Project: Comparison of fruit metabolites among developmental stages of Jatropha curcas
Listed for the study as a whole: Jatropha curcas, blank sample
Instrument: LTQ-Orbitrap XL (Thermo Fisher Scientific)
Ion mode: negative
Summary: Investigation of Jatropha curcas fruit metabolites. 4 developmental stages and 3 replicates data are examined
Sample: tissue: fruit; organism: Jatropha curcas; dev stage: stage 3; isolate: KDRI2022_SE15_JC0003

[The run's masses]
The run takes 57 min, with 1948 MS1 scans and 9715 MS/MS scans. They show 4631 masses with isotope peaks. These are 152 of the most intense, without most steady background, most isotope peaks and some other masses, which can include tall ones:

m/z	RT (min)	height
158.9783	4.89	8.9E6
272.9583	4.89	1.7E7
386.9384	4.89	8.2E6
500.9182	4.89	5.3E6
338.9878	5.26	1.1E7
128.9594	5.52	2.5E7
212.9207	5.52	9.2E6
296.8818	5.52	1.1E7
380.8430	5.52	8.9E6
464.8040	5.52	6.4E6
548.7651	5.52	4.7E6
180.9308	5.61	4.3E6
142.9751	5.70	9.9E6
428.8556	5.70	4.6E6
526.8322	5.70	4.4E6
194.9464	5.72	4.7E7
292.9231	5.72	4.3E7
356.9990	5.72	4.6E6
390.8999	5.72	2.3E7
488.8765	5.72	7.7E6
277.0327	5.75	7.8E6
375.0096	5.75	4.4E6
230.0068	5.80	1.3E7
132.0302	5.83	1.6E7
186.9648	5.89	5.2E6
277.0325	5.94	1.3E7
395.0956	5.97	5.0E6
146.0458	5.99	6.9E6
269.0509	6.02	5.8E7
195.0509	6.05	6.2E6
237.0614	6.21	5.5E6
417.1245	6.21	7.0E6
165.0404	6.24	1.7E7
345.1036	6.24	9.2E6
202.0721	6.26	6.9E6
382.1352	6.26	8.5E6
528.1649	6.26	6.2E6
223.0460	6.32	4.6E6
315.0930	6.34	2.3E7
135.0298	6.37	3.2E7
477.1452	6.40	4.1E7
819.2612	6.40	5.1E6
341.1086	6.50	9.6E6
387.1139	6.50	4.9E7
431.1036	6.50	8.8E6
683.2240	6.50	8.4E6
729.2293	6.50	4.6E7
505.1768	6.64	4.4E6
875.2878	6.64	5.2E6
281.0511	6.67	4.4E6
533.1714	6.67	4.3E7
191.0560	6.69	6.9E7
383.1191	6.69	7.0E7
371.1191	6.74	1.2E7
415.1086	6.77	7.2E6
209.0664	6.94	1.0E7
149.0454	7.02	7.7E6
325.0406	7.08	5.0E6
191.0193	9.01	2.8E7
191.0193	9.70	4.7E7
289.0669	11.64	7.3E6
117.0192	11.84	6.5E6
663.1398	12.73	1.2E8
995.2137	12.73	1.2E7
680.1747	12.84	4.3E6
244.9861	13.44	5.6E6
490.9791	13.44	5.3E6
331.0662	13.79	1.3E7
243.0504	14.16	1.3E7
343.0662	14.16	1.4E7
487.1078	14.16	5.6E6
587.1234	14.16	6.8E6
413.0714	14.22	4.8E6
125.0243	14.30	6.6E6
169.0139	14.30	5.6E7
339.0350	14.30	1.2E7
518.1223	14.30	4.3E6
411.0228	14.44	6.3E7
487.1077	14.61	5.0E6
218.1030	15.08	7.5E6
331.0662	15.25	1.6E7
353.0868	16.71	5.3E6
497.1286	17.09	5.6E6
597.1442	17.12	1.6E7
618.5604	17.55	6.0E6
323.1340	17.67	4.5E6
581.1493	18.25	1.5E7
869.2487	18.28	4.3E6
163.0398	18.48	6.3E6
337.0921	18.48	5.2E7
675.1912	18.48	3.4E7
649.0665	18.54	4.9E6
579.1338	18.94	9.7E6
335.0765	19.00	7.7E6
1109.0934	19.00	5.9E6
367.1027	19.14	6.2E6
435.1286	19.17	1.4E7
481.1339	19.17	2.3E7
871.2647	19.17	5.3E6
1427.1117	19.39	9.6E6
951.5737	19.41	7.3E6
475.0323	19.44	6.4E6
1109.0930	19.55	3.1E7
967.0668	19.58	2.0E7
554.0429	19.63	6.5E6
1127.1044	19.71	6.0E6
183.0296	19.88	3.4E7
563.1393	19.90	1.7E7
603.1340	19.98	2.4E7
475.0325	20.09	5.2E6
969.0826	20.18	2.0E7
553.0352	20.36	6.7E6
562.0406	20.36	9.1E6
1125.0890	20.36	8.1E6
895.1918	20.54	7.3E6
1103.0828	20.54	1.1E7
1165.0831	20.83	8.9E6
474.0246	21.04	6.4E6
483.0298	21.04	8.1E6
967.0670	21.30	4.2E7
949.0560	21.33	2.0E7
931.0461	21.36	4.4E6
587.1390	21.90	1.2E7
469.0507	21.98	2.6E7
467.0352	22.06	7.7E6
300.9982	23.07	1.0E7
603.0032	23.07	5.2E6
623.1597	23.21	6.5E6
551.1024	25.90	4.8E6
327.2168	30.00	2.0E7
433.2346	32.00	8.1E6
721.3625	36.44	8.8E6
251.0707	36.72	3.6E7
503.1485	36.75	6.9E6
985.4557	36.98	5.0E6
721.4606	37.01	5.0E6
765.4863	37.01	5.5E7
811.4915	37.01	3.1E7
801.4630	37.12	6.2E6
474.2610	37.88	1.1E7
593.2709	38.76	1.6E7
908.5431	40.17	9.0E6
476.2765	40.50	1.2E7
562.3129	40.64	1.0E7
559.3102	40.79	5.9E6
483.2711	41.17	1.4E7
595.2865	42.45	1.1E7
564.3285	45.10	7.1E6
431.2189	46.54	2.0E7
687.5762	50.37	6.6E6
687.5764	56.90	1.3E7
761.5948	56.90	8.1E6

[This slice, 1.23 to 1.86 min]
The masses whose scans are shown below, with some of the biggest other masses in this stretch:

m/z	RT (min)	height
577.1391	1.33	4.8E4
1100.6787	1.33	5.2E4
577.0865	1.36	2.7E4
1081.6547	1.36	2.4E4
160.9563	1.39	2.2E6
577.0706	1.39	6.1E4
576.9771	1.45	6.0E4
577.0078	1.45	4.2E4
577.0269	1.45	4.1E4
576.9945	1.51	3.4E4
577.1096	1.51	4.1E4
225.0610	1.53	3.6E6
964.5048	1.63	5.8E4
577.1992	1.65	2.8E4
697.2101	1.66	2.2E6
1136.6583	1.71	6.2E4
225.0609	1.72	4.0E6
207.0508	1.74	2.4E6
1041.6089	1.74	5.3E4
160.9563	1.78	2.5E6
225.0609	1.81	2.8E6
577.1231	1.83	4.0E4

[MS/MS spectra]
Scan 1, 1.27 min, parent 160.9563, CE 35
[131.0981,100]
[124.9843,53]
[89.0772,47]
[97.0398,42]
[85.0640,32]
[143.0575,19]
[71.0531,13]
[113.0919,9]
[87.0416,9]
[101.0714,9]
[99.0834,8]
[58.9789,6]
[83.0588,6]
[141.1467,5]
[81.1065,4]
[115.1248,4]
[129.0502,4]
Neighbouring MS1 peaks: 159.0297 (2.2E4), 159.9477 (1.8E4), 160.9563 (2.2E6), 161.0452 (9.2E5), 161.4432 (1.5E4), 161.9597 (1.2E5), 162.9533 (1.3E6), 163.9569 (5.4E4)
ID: Tentative composition C6H3Cl2O-. This scan alone may not settle the call. Some main peaks are unassigned, so the spectrum may be mixed.

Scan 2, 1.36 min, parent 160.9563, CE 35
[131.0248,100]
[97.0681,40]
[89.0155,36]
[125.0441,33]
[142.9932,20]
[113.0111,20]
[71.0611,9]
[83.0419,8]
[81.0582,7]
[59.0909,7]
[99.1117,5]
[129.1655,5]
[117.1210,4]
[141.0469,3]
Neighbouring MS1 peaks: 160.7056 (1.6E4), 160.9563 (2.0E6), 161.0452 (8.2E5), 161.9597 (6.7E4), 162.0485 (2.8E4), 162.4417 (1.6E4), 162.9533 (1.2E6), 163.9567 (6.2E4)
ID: Tentative composition C6H3Cl2O-. This scan alone may not settle the call. Some main peaks are unassigned, so the spectrum may be mixed.

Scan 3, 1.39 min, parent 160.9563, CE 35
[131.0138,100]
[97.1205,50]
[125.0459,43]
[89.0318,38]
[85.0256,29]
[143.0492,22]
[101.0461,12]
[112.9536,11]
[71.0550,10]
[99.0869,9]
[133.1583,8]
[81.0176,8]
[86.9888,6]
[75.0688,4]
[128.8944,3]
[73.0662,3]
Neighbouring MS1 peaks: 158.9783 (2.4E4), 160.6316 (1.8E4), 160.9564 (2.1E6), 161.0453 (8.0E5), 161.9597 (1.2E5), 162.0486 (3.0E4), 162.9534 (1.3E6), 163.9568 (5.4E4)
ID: Tentative composition C6H3Cl2O-. This scan alone may not settle the call. Some main peaks are unassigned, so the spectrum may be mixed.

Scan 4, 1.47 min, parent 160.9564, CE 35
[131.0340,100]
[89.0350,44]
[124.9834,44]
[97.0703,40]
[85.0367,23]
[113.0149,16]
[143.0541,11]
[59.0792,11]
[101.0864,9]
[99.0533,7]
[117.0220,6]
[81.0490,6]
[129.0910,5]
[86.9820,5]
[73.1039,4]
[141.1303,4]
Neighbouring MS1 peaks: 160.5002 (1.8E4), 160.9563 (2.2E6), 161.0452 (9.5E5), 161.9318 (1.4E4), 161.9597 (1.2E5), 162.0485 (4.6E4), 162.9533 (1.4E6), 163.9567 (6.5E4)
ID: Tentative composition C6H3Cl2O-. This scan alone may not settle the call. Some main peaks are unassigned, so the spectrum may be mixed.

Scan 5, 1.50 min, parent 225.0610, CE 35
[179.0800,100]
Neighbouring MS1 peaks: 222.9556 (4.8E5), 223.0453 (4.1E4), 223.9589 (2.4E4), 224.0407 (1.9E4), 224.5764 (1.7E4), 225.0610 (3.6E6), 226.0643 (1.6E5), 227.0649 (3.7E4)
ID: Tentative composition C7H13O8-. This scan alone may not settle the call. Some main peaks are unassigned, so the spectrum may be mixed.

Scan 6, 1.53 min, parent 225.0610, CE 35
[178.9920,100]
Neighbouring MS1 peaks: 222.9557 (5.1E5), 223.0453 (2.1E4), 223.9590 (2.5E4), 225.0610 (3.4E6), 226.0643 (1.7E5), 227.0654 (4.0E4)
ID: Tentative composition C7H13O8-. This scan alone may not settle the call. Some main peaks are unassigned, so the spectrum may be mixed.

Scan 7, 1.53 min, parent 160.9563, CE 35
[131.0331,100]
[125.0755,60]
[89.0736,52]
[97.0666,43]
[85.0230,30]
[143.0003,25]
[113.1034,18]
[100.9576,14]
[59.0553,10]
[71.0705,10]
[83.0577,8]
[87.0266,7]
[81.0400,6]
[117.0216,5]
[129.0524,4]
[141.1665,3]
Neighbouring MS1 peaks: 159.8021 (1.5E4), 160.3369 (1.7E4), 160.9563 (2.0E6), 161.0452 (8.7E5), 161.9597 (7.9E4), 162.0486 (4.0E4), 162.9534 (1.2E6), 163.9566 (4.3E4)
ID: Tentative composition C6H3Cl2O-. This scan alone may not settle the call. Some main peaks are unassigned, so the spectrum may be mixed.

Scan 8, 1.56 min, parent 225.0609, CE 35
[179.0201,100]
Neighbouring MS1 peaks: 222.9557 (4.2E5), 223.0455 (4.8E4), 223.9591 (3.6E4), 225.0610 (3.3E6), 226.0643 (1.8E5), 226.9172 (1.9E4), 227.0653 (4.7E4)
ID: Tentative composition C7H13O8-. This scan alone may not settle the call.
Peak formulas, by exact mass:
179.0201 = C5H7O7- (C2H6O lost)

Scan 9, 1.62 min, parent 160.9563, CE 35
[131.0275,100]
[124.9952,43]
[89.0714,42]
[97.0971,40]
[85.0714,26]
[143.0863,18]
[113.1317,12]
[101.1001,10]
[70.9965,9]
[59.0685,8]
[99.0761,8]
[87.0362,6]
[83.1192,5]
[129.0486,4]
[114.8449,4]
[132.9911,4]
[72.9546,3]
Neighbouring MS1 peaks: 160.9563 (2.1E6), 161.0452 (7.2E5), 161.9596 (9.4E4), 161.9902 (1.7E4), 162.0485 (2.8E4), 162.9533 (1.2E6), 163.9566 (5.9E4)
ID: Tentative composition C6H3Cl2O-. May be an in-source fragment. Some main peaks are unassigned, so the spectrum may be mixed.

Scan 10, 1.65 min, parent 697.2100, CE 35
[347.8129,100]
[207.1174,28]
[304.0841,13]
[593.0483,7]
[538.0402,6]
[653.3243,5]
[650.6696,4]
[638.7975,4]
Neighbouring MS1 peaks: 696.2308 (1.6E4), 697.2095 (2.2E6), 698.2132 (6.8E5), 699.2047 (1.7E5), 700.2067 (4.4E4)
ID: Tentative composition C32H37N6O8S2-. Another ion of the same compound would help confirm this. Some main peaks are unassigned, so the spectrum may be mixed.

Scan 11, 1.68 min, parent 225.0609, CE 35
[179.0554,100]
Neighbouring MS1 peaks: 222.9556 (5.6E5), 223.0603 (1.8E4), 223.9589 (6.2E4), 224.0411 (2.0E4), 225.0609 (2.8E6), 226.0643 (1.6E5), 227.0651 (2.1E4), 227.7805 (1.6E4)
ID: Tentative composition C7H13O8-.
Peak formulas, by exact mass:
179.0554 = C6H11O6- (CH2O2 lost)

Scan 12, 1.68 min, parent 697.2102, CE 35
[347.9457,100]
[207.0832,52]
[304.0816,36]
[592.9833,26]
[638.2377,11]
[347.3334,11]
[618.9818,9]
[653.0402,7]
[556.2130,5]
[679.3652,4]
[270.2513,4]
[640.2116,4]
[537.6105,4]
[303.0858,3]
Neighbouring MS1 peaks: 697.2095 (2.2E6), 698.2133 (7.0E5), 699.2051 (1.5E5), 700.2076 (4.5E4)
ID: Tentatively Ampicillin, CC1(C)SC2C(NC(=O)C(N)c3ccccc3)C(=O)N2C1C(=O)O or a related isomer (C16H19N3O4S, [2M-H]-). Another ion of the same compound would help confirm this.

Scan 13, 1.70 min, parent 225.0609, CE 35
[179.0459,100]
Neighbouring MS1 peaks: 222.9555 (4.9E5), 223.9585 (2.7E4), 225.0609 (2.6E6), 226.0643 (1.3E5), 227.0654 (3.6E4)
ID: Tentative composition C7H13O8-. This scan alone may not settle the call. Some main peaks are unassigned, so the spectrum may be mixed.

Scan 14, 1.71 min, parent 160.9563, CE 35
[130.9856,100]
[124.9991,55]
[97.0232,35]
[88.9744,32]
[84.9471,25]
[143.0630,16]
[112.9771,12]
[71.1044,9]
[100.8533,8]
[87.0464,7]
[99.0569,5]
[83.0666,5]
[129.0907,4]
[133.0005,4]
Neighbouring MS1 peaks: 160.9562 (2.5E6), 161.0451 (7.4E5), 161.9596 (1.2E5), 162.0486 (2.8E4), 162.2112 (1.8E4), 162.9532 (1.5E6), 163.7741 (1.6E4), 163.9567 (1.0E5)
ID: Tentative composition C6H3Cl2O-. May be an in-source fragment. Some main peaks are unassigned, so the spectrum may be mixed.

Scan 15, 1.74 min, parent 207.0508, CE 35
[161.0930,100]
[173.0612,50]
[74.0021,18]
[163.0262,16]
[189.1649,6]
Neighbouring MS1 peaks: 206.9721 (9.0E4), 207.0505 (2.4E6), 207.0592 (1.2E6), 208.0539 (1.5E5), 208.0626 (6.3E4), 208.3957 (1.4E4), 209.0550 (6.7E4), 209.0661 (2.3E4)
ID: Tentative composition C7H11O7-. Another ion of the same compound would help confirm this. Some main peaks are unassigned, so the spectrum may be mixed.

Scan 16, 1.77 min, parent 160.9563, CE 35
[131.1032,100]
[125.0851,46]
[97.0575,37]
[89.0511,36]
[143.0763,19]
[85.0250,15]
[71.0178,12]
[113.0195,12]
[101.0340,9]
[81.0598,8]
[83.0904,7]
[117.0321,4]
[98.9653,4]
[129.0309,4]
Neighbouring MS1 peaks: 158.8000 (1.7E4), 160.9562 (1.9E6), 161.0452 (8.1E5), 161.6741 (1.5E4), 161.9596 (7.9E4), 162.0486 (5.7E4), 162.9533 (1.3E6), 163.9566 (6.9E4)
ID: Tentative composition C6H3Cl2O-. May be an in-source fragment. Some main peaks are unassigned, so the spectrum may be mixed.

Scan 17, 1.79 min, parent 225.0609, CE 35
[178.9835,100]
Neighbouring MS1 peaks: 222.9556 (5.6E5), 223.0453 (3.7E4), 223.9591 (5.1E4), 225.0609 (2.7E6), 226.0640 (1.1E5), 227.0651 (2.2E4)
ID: Tentative composition C7H13O8-. This scan alone may not settle the call. Some main peaks are unassigned, so the spectrum may be mixed.

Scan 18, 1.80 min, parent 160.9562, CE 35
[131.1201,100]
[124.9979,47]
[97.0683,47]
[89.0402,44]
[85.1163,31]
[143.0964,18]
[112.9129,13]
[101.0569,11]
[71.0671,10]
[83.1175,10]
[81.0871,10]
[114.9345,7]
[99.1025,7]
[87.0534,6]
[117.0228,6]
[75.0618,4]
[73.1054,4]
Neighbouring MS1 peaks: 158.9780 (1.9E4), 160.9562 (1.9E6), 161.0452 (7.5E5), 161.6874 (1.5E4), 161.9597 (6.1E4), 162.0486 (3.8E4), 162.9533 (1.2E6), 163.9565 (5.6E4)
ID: Tentative composition C6H3Cl2O-. May be an in-source fragment. Some main peaks are unassigned, so the spectrum may be mixed.

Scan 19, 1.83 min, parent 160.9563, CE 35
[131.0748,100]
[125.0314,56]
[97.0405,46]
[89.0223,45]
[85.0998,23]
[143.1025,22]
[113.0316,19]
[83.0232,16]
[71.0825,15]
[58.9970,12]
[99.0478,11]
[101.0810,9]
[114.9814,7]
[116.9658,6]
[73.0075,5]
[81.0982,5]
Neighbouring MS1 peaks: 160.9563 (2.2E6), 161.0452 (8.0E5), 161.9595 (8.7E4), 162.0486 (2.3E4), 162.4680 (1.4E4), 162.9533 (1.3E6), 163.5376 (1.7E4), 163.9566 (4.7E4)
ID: Tentative composition C6H3Cl2O-. May be an in-source fragment. Some main peaks are unassigned, so the spectrum may be mixed.

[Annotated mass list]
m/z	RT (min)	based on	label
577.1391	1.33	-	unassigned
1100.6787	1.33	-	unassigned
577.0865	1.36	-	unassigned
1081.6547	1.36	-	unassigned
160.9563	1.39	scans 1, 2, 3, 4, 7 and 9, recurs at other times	tentatively C6H3Cl2O- (the spectrum may be mixed) (perhaps background, or a peak's tail)
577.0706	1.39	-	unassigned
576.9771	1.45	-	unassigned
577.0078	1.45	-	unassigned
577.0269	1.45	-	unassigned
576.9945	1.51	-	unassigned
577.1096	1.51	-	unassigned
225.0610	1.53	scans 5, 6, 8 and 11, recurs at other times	tentatively C7H13O8- (the spectrum may be mixed) (perhaps background, or a peak's tail)
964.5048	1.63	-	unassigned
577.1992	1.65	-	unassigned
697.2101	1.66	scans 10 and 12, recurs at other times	tentatively Ampicillin or an isomer, C16H19N3O4S [2M-H]- (perhaps background, or a peak's tail)
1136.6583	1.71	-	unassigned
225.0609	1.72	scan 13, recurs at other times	tentatively C7H13O8- (the spectrum may be mixed) (perhaps background, or a peak's tail)
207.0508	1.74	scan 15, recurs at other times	tentatively C7H11O7- (the spectrum may be mixed) (perhaps background, or a peak's tail)
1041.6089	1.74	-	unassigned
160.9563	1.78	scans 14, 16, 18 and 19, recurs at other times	tentatively C6H3Cl2O- (the spectrum may be mixed) (perhaps background, or a peak's tail)
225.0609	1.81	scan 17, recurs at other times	tentatively C7H13O8- (the spectrum may be mixed) (perhaps background, or a peak's tail)
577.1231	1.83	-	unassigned